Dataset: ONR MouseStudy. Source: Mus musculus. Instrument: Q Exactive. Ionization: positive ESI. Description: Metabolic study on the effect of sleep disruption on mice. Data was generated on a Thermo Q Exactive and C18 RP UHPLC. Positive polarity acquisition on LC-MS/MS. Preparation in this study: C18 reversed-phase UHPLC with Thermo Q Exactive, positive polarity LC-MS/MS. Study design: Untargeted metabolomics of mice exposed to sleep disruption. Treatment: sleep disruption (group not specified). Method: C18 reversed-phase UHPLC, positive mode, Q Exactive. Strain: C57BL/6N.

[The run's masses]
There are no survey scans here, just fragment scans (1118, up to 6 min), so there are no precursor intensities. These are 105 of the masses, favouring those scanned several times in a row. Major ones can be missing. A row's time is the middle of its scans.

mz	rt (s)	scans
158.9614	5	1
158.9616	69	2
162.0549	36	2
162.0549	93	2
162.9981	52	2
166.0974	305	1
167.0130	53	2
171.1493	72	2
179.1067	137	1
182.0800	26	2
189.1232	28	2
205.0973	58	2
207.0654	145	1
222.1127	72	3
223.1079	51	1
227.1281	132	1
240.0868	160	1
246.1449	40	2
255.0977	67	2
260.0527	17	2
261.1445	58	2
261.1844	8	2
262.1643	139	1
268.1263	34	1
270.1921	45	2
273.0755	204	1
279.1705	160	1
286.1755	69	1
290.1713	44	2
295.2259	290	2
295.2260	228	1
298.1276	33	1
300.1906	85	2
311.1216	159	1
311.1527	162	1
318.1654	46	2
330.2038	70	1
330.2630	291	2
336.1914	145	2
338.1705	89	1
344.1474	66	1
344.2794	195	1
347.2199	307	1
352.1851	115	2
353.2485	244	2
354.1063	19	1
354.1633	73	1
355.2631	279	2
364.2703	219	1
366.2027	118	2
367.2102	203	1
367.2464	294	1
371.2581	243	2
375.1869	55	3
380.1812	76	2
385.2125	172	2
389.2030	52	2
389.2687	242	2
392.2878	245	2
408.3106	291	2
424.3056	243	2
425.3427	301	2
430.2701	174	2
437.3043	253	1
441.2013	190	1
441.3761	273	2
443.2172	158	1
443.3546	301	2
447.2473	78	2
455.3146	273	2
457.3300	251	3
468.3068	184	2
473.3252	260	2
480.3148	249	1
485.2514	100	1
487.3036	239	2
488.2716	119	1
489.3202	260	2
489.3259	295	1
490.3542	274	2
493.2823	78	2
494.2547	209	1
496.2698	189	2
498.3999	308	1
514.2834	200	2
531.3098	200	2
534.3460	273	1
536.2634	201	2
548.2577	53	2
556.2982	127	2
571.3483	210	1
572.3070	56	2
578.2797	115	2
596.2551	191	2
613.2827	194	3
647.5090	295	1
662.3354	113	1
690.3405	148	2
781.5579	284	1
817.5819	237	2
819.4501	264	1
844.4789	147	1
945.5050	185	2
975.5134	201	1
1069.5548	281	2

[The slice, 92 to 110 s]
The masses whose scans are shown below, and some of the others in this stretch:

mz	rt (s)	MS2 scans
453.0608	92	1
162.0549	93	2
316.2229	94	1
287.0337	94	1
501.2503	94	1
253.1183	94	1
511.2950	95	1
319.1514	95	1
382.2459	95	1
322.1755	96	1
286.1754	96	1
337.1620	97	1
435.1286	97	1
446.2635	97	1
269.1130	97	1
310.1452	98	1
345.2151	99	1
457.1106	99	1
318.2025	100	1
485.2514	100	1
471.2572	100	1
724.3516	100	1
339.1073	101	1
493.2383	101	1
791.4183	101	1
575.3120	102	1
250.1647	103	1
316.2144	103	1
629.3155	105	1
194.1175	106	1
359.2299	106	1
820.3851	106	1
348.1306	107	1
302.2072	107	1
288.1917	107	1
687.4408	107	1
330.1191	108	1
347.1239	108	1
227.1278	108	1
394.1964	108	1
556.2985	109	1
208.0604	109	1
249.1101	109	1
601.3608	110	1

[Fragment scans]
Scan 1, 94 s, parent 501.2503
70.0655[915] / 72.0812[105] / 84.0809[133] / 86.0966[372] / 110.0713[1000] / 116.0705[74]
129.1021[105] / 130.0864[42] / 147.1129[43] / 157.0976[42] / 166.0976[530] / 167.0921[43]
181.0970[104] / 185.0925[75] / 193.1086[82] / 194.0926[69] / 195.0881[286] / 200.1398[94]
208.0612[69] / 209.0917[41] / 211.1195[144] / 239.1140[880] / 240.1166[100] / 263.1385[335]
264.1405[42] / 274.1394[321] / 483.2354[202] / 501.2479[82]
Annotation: Fragments with one fitting formula: 116.0705 C5H10NO2+, 110.0713 C5H8N3+, 86.0966 C5H12N+, 84.0809 C5H10N+, 72.0812 C4H10N+, 70.0655 C4H8N+.

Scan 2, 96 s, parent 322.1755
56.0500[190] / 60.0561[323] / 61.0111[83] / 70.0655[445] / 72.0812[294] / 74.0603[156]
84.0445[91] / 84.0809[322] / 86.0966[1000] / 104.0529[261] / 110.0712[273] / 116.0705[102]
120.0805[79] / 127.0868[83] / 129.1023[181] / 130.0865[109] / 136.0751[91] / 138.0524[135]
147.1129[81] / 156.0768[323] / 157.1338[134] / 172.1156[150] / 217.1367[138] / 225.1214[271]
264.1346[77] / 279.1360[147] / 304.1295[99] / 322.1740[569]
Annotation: Ion formula probably C14H25N3NaO4+.
Peak formulas, by exact mass: 56.0500: C3H6N+; 70.0655: C4H8N+; 72.0812: C4H10N+; 74.0603: C3H8NO+; 84.0445: C4H6NO+; 84.0809: C5H10N+; 86.0966: C5H12N+; 110.0712: C5H8N3+; 116.0705: C5H10NO2+; 120.0805: C8H10N+; 127.0868: C6H11N2O+; 129.1023: C6H13N2O+; 130.0865: C6H12NO2+; 136.0751: C8H10NO+; 138.0524: C5H9NNaO2+; 147.1129: C6H15N2O2+; 156.0768: C6H10N3O2+; 157.1338: C8H17N2O+; 225.1214: C9H18N2NaO3+; 322.1740: C14H25N3NaO4+ (precursor)

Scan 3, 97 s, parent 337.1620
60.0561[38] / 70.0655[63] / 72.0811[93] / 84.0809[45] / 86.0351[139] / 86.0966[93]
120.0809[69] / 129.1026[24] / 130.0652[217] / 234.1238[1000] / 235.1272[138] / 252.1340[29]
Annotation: Ion formula probably C14H21N6O4+. Another ion of the same compound would help confirm this.
Peak formulas, by exact mass: 70.0655: C4H8N+; 72.0811: C4H10N+; 84.0809: C5H10N+; 86.0966: C5H12N+; 120.0809: C8H10N+; 130.0652: C9H8N+; 234.1238: C12H16N3O2+

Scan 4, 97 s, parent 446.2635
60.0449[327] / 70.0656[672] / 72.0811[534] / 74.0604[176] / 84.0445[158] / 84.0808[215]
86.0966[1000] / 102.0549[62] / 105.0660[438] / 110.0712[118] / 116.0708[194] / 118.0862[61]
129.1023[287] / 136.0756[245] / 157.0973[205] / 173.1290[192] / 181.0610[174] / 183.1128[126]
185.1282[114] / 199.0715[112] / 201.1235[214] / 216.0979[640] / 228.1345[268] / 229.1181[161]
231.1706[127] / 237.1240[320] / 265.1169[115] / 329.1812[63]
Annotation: Fragments with one fitting formula: 157.0973 C7H13N2O2+, 129.1023 C6H13N2O+, 118.0862 C5H12NO2+, 116.0708 C5H10NO2+, 110.0712 C5H8N3+, 105.0660 C3H9N2O2+, 102.0549 C4H8NO2+, 86.0966 C5H12N+, 84.0808 C5H10N+, 84.0445 C4H6NO+, 74.0604 C3H8NO+, 72.0811 C4H10N+, 70.0656 C4H8N+, 60.0449 C2H6NO+. Tentative formulas, best first: C24H36N3O5+ 0.09.

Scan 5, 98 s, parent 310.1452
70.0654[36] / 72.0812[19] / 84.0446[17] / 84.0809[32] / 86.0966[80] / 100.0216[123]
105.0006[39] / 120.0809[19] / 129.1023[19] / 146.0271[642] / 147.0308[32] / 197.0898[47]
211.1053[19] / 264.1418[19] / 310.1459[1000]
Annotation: Fragments with one fitting formula: 86.0966 C5H12N+, 70.0654 C4H8N+.

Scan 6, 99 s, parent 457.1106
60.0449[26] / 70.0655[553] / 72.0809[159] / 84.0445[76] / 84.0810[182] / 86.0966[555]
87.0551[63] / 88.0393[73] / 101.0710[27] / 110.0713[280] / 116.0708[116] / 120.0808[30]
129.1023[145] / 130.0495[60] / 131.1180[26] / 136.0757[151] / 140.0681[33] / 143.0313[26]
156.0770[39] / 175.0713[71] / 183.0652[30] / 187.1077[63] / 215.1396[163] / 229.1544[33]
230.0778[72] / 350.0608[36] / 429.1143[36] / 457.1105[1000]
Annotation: [M+H]+ of C17H21N4O9P; a weak lead is flavin mononucleotide, Cc1cc2nc3c(O)nc(=O)nc-3n(CC(O)C(O)C(O)COP(=O)(O)O)c2cc1C or something close to it. This scan alone may not settle the call.
Ranked candidates for C17H21N4O9P [M+H]+: flavin mononucleotide, Cc1cc2nc3c(O)nc(=O)nc-3n(CC(O)C(O)C(O)COP(=O)(O)O)c2cc1C, p=0.26; Cc1cc2nc3c(=O)[nH]c(=O)nc-3n(CC(O)C(OP(=O)(O)O)C(O)CO)c2cc1C, p=0.06; Cc1ccc2c(nc3c(=O)[nH]c(=O)nc-3n2CC(O)C(O)C(O)COP(=O)(O)O)c1C, p=0.03; Cc1cc2nc3c(=O)[nH]c(=O)nc-3n(CC(O)C(O)C(CO)OP(=O)(O)O)c2cc1C, p=0.03; other, p=0.62
Peak formulas, by exact mass: 60.0449: C2H6NO+; 70.0655: C4H8N+; 72.0809: C4H10N+; 84.0445: C4H6NO+; 84.0810: C5H10N+; 86.0966: C5H12N+; 87.0551: C3H7N2O+; 88.0393: C3H6NO2+; 101.0710: C4H9N2O+; 110.0713: C5H8N3+; 116.0708: C5H10NO2+; 120.0808: C8H10N+; 129.1023: C6H13N2O+; 130.0495: C5H8NO3+; 131.1180: C6H15N2O+; 136.0757: C8H10NO+; 156.0770: C6H10N3O2+; 175.0713: C6H11N2O4+; 187.1077: C8H15N2O3+; 457.1105: C17H22N4O9P+ (precursor)

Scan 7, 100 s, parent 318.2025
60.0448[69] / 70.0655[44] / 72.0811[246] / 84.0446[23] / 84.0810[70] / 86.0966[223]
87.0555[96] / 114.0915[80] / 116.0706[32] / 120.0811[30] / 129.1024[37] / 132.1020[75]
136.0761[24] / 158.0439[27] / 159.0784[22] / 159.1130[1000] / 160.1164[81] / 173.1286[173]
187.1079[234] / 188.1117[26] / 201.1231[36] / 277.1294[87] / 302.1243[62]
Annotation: Ion C14H28N3O5+, likely [M+H]+ of C14H27N3O5; structure open.
Ranked candidates for C14H27N3O5 [M+H]+: Ser-Val-Ile, CCC(C)C(NC(=O)C(NC(=O)C(N)CO)C(C)C)C(=O)O, p=0.20; Ser-Val-Leu, CC(C)CC(NC(=O)C(NC(=O)C(N)CO)C(C)C)C(=O)O, p=0.15; Ser-Leu-Val, CC(C)CC(NC(=O)C(N)CO)C(=O)NC(C(=O)O)C(C)C, p=0.07; other, p=0.58
Peak formulas, by exact mass: 60.0448: C2H6NO+; 70.0655: C4H8N+; 72.0811: C4H10N+; 84.0810: C5H10N+; 86.0966: C5H12N+; 87.0555: C3H7N2O+; 114.0915: C6H12NO+; 132.1020: C6H14NO2+; 159.1130: C7H15N2O2+; 173.1286: C8H17N2O2+; 187.1079: C8H15N2O3+

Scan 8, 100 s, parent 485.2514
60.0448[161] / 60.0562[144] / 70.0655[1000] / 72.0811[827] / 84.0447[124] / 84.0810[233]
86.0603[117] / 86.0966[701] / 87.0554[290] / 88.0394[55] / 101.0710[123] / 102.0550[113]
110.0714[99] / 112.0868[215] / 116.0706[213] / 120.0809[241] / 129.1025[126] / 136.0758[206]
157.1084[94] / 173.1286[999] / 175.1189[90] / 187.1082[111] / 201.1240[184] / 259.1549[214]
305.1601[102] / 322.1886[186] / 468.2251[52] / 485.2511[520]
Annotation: [M+H]+ of C24H32N6O5; a weak lead is Arg-Phe-Tyr, NC(N)=NCCCC(N)C(=O)NC(Cc1ccccc1)C(=O)NC(Cc1ccc(O)cc1)C(=O)O or something close to it.
Peak formulas, by exact mass: 60.0448: C2H6NO+; 70.0655: C4H8N+; 72.0811: C4H10N+; 84.0447: C4H6NO+; 84.0810: C5H10N+; 86.0603: C4H8NO+; 86.0966: C5H12N+; 87.0554: C3H7N2O+; 88.0394: C3H6NO2+; 101.0710: C4H9N2O+; 102.0550: C4H8NO2+; 110.0714: C5H8N3+; 112.0868: C5H10N3+; 116.0706: C5H10NO2+; 120.0809: C8H10N+; 129.1025: C6H13N2O+; 136.0758: C8H10NO+; 157.1084: C6H13N4O+; 173.1286: C8H17N2O2+; 175.1189: C6H15N4O2+; 187.1082: C8H15N2O3+; 201.1240: C9H17N2O3+; 305.1601: C15H21N4O3+; 468.2251: C24H30N5O5+; 485.2511: C24H33N6O5+ (precursor)

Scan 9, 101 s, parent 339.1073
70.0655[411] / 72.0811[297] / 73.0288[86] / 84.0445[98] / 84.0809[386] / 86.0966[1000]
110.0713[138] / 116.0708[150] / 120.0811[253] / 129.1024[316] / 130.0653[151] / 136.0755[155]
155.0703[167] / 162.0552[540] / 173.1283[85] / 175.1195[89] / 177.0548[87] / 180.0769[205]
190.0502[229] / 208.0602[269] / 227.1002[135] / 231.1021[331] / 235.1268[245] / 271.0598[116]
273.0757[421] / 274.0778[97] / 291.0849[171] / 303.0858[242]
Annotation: Losses from the precursor: 2 H2O to 303.0858. Fragments with one fitting formula: 155.0703 C8H11O3+, 130.0653 C9H8N+, 129.1024 C6H13N2O+, 120.0811 C8H10N+, 116.0708 C5H10NO2+, 110.0713 C5H8N3+, 86.0966 C5H12N+, 84.0809 C5H10N+, 84.0445 C4H6NO+, 73.0288 C3H5O2+, 72.0811 C4H10N+, 70.0655 C4H8N+.

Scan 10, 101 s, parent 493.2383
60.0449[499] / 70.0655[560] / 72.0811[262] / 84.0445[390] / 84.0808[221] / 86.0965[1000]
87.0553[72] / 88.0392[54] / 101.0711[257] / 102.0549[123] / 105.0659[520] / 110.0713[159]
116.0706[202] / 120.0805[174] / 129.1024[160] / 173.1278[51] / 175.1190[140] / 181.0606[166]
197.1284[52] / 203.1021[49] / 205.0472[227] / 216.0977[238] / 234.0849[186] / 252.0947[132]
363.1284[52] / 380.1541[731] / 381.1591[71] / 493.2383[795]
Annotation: Ion C20H34N6NaO7+, likely [M+Na]+ of C20H34N6O7; structure open. This scan alone may not settle the call.
Peak formulas, by exact mass: 60.0449: C2H6NO+; 70.0655: C4H8N+; 72.0811: C4H10N+; 84.0445: C4H6NO+; 84.0808: C5H10N+; 86.0965: C5H12N+; 87.0553: C3H7N2O+; 88.0392: C3H6NO2+; 101.0711: C4H9N2O+; 102.0549: C4H8NO2+; 105.0659: C3H9N2O2+; 110.0713: C5H8N3+; 116.0706: C5H10NO2+; 120.0805: C8H10N+; 129.1024: C6H13N2O+; 173.1278: C8H17N2O2+; 175.1190: C6H15N4O2+; 181.0606: C8H9N2O3+; 197.1284: C10H17N2O2+; 216.0977: C8H14N3O4+; 234.0849: C9H13N3NaO3+; 363.1284: C14H20N4NaO6+; 380.1541: C14H23N5NaO6+; 493.2383: C20H34N6NaO7+ (precursor)

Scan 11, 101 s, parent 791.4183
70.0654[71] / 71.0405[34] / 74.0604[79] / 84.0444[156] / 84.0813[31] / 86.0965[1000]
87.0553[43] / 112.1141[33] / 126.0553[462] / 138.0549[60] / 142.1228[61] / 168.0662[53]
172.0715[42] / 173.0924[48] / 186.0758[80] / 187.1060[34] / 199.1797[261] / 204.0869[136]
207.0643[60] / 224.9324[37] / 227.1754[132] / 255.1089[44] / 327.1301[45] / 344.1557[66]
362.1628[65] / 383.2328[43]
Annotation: The ion is C33H59N8O14+.
Peak formulas, by exact mass: 70.0654: C4H8N+; 74.0604: C3H8NO+; 84.0444: C4H6NO+; 86.0965: C5H12N+; 87.0553: C3H7N2O+; 126.0553: C6H8NO2+; 138.0549: C7H8NO2+; 142.1228: C8H16NO+; 168.0662: C8H10NO3+; 172.0715: C6H10N3O3+; 173.0924: C7H13N2O3+; 186.0758: C8H12NO4+; 199.1797: C11H23N2O+; 204.0869: C8H14NO5+; 227.1754: C12H23N2O2+; 383.2328: C23H31N2O3+

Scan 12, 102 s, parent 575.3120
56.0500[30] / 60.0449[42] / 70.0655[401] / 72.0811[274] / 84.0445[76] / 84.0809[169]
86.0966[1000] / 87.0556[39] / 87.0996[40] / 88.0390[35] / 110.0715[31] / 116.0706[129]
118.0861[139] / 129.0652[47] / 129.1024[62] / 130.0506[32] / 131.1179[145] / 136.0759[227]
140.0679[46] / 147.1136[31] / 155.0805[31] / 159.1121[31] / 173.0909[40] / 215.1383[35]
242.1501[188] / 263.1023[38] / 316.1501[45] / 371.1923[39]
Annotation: Fragments with one fitting formula: 136.0759 C8H10NO+, 131.1179 C6H15N2O+, 129.1024 C6H13N2O+, 118.0861 C5H12NO2+, 116.0706 C5H10NO2+, 86.0966 C5H12N+, 84.0809 C5H10N+, 84.0445 C4H6NO+, 72.0811 C4H10N+, 70.0655 C4H8N+.

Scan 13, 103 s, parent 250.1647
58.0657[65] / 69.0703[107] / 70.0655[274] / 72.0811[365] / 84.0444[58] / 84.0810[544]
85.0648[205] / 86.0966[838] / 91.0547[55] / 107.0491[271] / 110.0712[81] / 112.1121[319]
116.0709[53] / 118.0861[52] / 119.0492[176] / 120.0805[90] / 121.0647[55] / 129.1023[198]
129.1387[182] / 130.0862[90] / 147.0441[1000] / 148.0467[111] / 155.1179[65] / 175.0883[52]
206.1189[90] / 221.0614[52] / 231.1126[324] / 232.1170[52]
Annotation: Ion formula probably C11H24NO5+. Another ion of the same compound would help confirm this.
Peak formulas, by exact mass: 58.0657: C3H8N+; 69.0703: C5H9+; 70.0655: C4H8N+; 72.0811: C4H10N+; 84.0444: C4H6NO+; 84.0810: C5H10N+; 85.0648: C5H9O+; 86.0966: C5H12N+; 91.0547: C7H7+; 107.0491: C7H7O+; 112.1121: C7H14N+; 116.0709: C5H10NO2+; 118.0861: C5H12NO2+; 119.0492: C8H7O+; 120.0805: C8H10N+; 121.0647: C8H9O+; 130.0862: C6H12NO2+

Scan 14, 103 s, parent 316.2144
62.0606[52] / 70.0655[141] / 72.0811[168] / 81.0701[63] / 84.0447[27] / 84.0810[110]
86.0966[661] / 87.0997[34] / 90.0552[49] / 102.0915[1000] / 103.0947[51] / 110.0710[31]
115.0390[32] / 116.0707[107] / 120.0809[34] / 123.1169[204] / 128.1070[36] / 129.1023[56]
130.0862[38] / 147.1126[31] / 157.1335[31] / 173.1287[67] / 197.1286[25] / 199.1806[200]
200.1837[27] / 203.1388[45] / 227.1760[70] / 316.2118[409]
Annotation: Fragments with one fitting formula: 129.1023 C6H13N2O+, 123.1169 C9H15+, 116.0707 C5H10NO2+, 102.0915 C5H12NO+, 86.0966 C5H12N+, 84.0810 C5H10N+, 81.0701 C6H9+, 72.0811 C4H10N+, 70.0655 C4H8N+, 62.0606 C2H8NO+.

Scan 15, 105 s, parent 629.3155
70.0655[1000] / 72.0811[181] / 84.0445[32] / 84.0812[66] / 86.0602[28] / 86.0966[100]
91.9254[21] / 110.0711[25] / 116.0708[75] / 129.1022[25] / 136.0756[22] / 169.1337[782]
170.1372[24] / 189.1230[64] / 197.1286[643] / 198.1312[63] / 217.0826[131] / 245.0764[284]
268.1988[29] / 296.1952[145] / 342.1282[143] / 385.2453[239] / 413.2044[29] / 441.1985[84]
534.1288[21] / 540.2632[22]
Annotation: Ion C27H45N6O11+, likely [M+H]+ of C27H44N6O11; structure open.
Ranked candidates for C27H44N6O11 [M+H]+: CC(NC(=O)C(NC(=O)C(NC(=O)C1CCCN1C(=O)C(CCC(=O)O)NC(=O)C(N)CC(=O)O)C(C)C)C(C)C)C(=O)O (in silico), p=0.13; other, p=0.87
Peak formulas, by exact mass: 70.0655: C4H8N+; 72.0811: C4H10N+; 84.0812: C5H10N+; 86.0966: C5H12N+; 116.0708: C5H10NO2+; 169.1337: C9H17N2O+; 189.1230: C8H17N2O3+; 197.1286: C10H17N2O2+; 245.0764: C9H13N2O6+; 441.1985: C19H29N4O8+

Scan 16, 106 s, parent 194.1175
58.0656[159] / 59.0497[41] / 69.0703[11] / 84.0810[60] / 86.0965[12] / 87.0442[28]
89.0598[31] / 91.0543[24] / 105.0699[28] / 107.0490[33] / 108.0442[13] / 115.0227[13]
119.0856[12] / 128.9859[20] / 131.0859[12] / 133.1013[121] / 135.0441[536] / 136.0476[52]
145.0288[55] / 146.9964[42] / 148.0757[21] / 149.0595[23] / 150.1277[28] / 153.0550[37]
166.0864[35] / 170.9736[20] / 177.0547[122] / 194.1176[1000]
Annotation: Ion C11H16NO2+, likely [M+H]+ of C11H15NO2; structure open.
Peak formulas, by exact mass: 58.0656: C3H8N+; 59.0497: C3H7O+; 84.0810: C5H10N+; 87.0442: C4H7O2+; 91.0543: C7H7+; 105.0699: C8H9+; 107.0490: C7H7O+; 133.1013: C10H13+; 135.0441: C8H7O2+; 149.0595: C9H9O2+; 150.1277: C10H16N+; 166.0864: C9H12NO2+; 194.1176: C11H16NO2+ (precursor)

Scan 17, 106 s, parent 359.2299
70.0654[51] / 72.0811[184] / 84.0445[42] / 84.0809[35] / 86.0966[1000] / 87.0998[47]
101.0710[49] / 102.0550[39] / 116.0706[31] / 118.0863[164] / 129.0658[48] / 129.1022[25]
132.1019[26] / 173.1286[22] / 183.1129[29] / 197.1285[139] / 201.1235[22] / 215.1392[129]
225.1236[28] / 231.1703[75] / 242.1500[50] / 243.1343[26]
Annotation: [M+H]+ of C16H30N4O5; a weak lead is Ile-Gln-Val, CCC(C)C(N)C(=O)NC(CCC(N)=O)C(=O)NC(C(=O)O)C(C)C or something close to it. Likely class: Carboxylic acids and derivatives.
Ranked candidates for C16H30N4O5 [M+H]+: Ile-Gln-Val, CCC(C)C(N)C(=O)NC(CCC(N)=O)C(=O)NC(C(=O)O)C(C)C, p=0.38; Leu-Gln-Val, CC(C)CC(N)C(=O)NC(CCC(N)=O)C(=O)NC(C(=O)O)C(C)C, p=0.11; other, p=0.51
Peak formulas, by exact mass: 70.0654: C4H8N+; 72.0811: C4H10N+; 84.0445: C4H6NO+; 86.0966: C5H12N+; 101.0710: C4H9N2O+; 118.0863: C5H12NO2+; 129.0658: C5H9N2O2+; 197.1285: C10H17N2O2+; 215.1392: C10H19N2O3+; 231.1703: C11H23N2O3+; 242.1500: C11H20N3O3+

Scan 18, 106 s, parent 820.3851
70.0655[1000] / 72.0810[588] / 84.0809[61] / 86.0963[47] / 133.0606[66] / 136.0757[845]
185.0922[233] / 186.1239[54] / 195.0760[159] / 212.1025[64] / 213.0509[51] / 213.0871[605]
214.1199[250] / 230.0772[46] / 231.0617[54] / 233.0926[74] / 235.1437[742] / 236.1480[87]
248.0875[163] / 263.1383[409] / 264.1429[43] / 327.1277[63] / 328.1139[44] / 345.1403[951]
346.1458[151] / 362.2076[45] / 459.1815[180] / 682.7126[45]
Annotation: Ion formula probably C36H54N9O13+.
Peak formulas, by exact mass: 70.0655: C4H8N+; 72.0810: C4H10N+; 84.0809: C5H10N+; 86.0963: C5H12N+; 133.0606: C4H9N2O3+; 136.0757: C8H10NO+; 185.0922: C8H13N2O3+; 186.1239: C8H16N3O2+; 195.0760: C9H11N2O3+; 212.1025: C9H14N3O3+; 213.0871: C9H13N2O4+; 230.0772: C8H12N3O5+; 233.0926: C12H13N2O3+; 235.1437: C13H19N2O2+; 248.0875: C8H14N3O6+; 263.1383: C14H19N2O3+

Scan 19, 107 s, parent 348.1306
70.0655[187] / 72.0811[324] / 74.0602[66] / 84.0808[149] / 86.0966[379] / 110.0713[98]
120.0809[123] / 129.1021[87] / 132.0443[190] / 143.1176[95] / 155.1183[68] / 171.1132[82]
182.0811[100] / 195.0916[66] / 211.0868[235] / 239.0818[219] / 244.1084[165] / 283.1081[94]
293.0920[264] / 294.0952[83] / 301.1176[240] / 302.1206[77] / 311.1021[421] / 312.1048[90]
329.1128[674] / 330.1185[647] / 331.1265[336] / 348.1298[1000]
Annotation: Fragments with one fitting formula: 155.1183 C8H15N2O+, 120.0809 C8H10N+, 110.0713 C5H8N3+, 86.0966 C5H12N+, 84.0808 C5H10N+, 74.0602 C3H8NO+, 72.0811 C4H10N+, 70.0655 C4H8N+. Tentative formulas, best first: C15H18N5O5+ 0.31.

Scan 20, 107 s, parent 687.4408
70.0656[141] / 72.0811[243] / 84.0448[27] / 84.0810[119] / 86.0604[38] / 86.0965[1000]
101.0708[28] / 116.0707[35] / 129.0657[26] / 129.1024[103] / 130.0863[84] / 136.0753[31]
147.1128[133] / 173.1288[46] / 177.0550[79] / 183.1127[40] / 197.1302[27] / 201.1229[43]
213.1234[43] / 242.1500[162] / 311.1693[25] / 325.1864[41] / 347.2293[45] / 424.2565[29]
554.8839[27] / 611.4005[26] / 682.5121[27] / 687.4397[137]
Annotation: Ion formula probably C31H59N8O9+.
Peak formulas, by exact mass: 70.0656: C4H8N+; 72.0811: C4H10N+; 84.0810: C5H10N+; 86.0965: C5H12N+; 129.1024: C6H13N2O+; 130.0863: C6H12NO2+; 147.1128: C6H15N2O2+; 173.1288: C8H17N2O2+; 177.0550: C10H9O3+; 183.1127: C9H15N2O2+; 201.1229: C9H17N2O3+; 213.1234: C10H17N2O3+; 242.1500: C11H20N3O3+; 687.4397: C31H59N8O9+ (precursor)

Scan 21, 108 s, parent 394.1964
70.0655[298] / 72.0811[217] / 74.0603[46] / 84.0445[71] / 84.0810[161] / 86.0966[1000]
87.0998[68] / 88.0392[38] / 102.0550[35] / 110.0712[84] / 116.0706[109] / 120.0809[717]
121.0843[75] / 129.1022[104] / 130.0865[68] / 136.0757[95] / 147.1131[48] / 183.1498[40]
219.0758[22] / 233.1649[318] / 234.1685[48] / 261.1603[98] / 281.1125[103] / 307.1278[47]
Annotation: Ion C19H28N3O6+, likely [M+H]+ of C19H27N3O6; structure open. Likely class: Carboxylic acids and derivatives.
Ranked candidates for C19H27N3O6 [M+H]+: Ile-Phe-Asp, CCC(C)C(N)C(=O)NC(Cc1ccccc1)C(=O)NC(CC(=O)O)C(=O)O, p=0.51; Leu-Phe-Asp, CC(C)CC(N)C(=O)NC(Cc1ccccc1)C(=O)NC(CC(=O)O)C(=O)O, p=0.09; other, p=0.40
Peak formulas, by exact mass: 70.0655: C4H8N+; 72.0811: C4H10N+; 74.0603: C3H8NO+; 84.0445: C4H6NO+; 84.0810: C5H10N+; 86.0966: C5H12N+; 110.0712: C5H8N3+; 116.0706: C5H10NO2+; 120.0809: C8H10N+; 129.1022: C6H13N2O+; 130.0865: C6H12NO2+; 136.0757: C8H10NO+; 147.1131: C6H15N2O2+; 233.1649: C14H21N2O+; 261.1603: C15H21N2O2+; 281.1125: C13H17N2O5+; 307.1278: C15H19N2O5+

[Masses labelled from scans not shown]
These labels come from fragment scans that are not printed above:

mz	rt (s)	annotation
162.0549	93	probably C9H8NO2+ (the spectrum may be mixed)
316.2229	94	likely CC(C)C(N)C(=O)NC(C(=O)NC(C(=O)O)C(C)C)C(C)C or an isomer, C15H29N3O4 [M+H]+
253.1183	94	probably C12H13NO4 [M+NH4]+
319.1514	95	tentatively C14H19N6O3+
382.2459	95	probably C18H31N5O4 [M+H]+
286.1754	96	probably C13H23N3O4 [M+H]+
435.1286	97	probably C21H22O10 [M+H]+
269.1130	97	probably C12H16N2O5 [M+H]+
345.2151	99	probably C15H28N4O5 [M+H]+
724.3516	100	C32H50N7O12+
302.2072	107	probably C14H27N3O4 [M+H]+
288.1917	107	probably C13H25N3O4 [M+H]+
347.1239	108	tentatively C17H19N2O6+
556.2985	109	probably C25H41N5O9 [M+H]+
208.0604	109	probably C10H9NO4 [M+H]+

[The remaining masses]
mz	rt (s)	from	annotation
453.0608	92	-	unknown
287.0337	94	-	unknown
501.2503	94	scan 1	unknown
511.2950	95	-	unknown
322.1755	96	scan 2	tentatively C14H25N3NaO4+
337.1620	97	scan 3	tentatively C14H21N6O4+
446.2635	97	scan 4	unknown
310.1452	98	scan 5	unknown
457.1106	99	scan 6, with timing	tentatively flavin mononucleotide or an isomer, C17H21N4O9P [M+H]+, though it may just be [M+Na]+ of the molecule that gives 435.1286 (C21H22O10)
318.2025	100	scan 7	probably C14H27N3O5 [M+H]+
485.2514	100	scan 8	tentatively Arg-Phe-Tyr or an isomer, C24H32N6O5 [M+H]+
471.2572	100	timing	probably [M+H]+ of the molecule that gives 493.2383 (C20H34N6O7)
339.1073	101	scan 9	unknown
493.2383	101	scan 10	probably C20H34N6O7 [M+Na]+
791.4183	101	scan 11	C33H59N8O14+
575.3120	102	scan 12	unknown
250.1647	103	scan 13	tentatively C11H24NO5+
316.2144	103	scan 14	unknown
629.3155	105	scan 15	probably C27H44N6O11 [M+H]+
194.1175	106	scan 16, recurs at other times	probably C11H15NO2 [M+H]+ (perhaps background, or a peak's tail)
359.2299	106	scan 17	tentatively Ile-Gln-Val or an isomer, C16H30N4O5 [M+H]+
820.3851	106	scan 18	tentatively C36H54N9O13+
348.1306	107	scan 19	unknown
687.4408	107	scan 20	tentatively C31H59N8O9+
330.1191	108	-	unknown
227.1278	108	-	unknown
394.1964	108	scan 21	probably C19H27N3O6 [M+H]+
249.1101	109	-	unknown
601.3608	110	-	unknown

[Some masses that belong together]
- At 101 s, 2 masses probably come from one molecule, C20H34N6O7: 493.2383 [M+Na]+ and 471.2572 [M+H]+.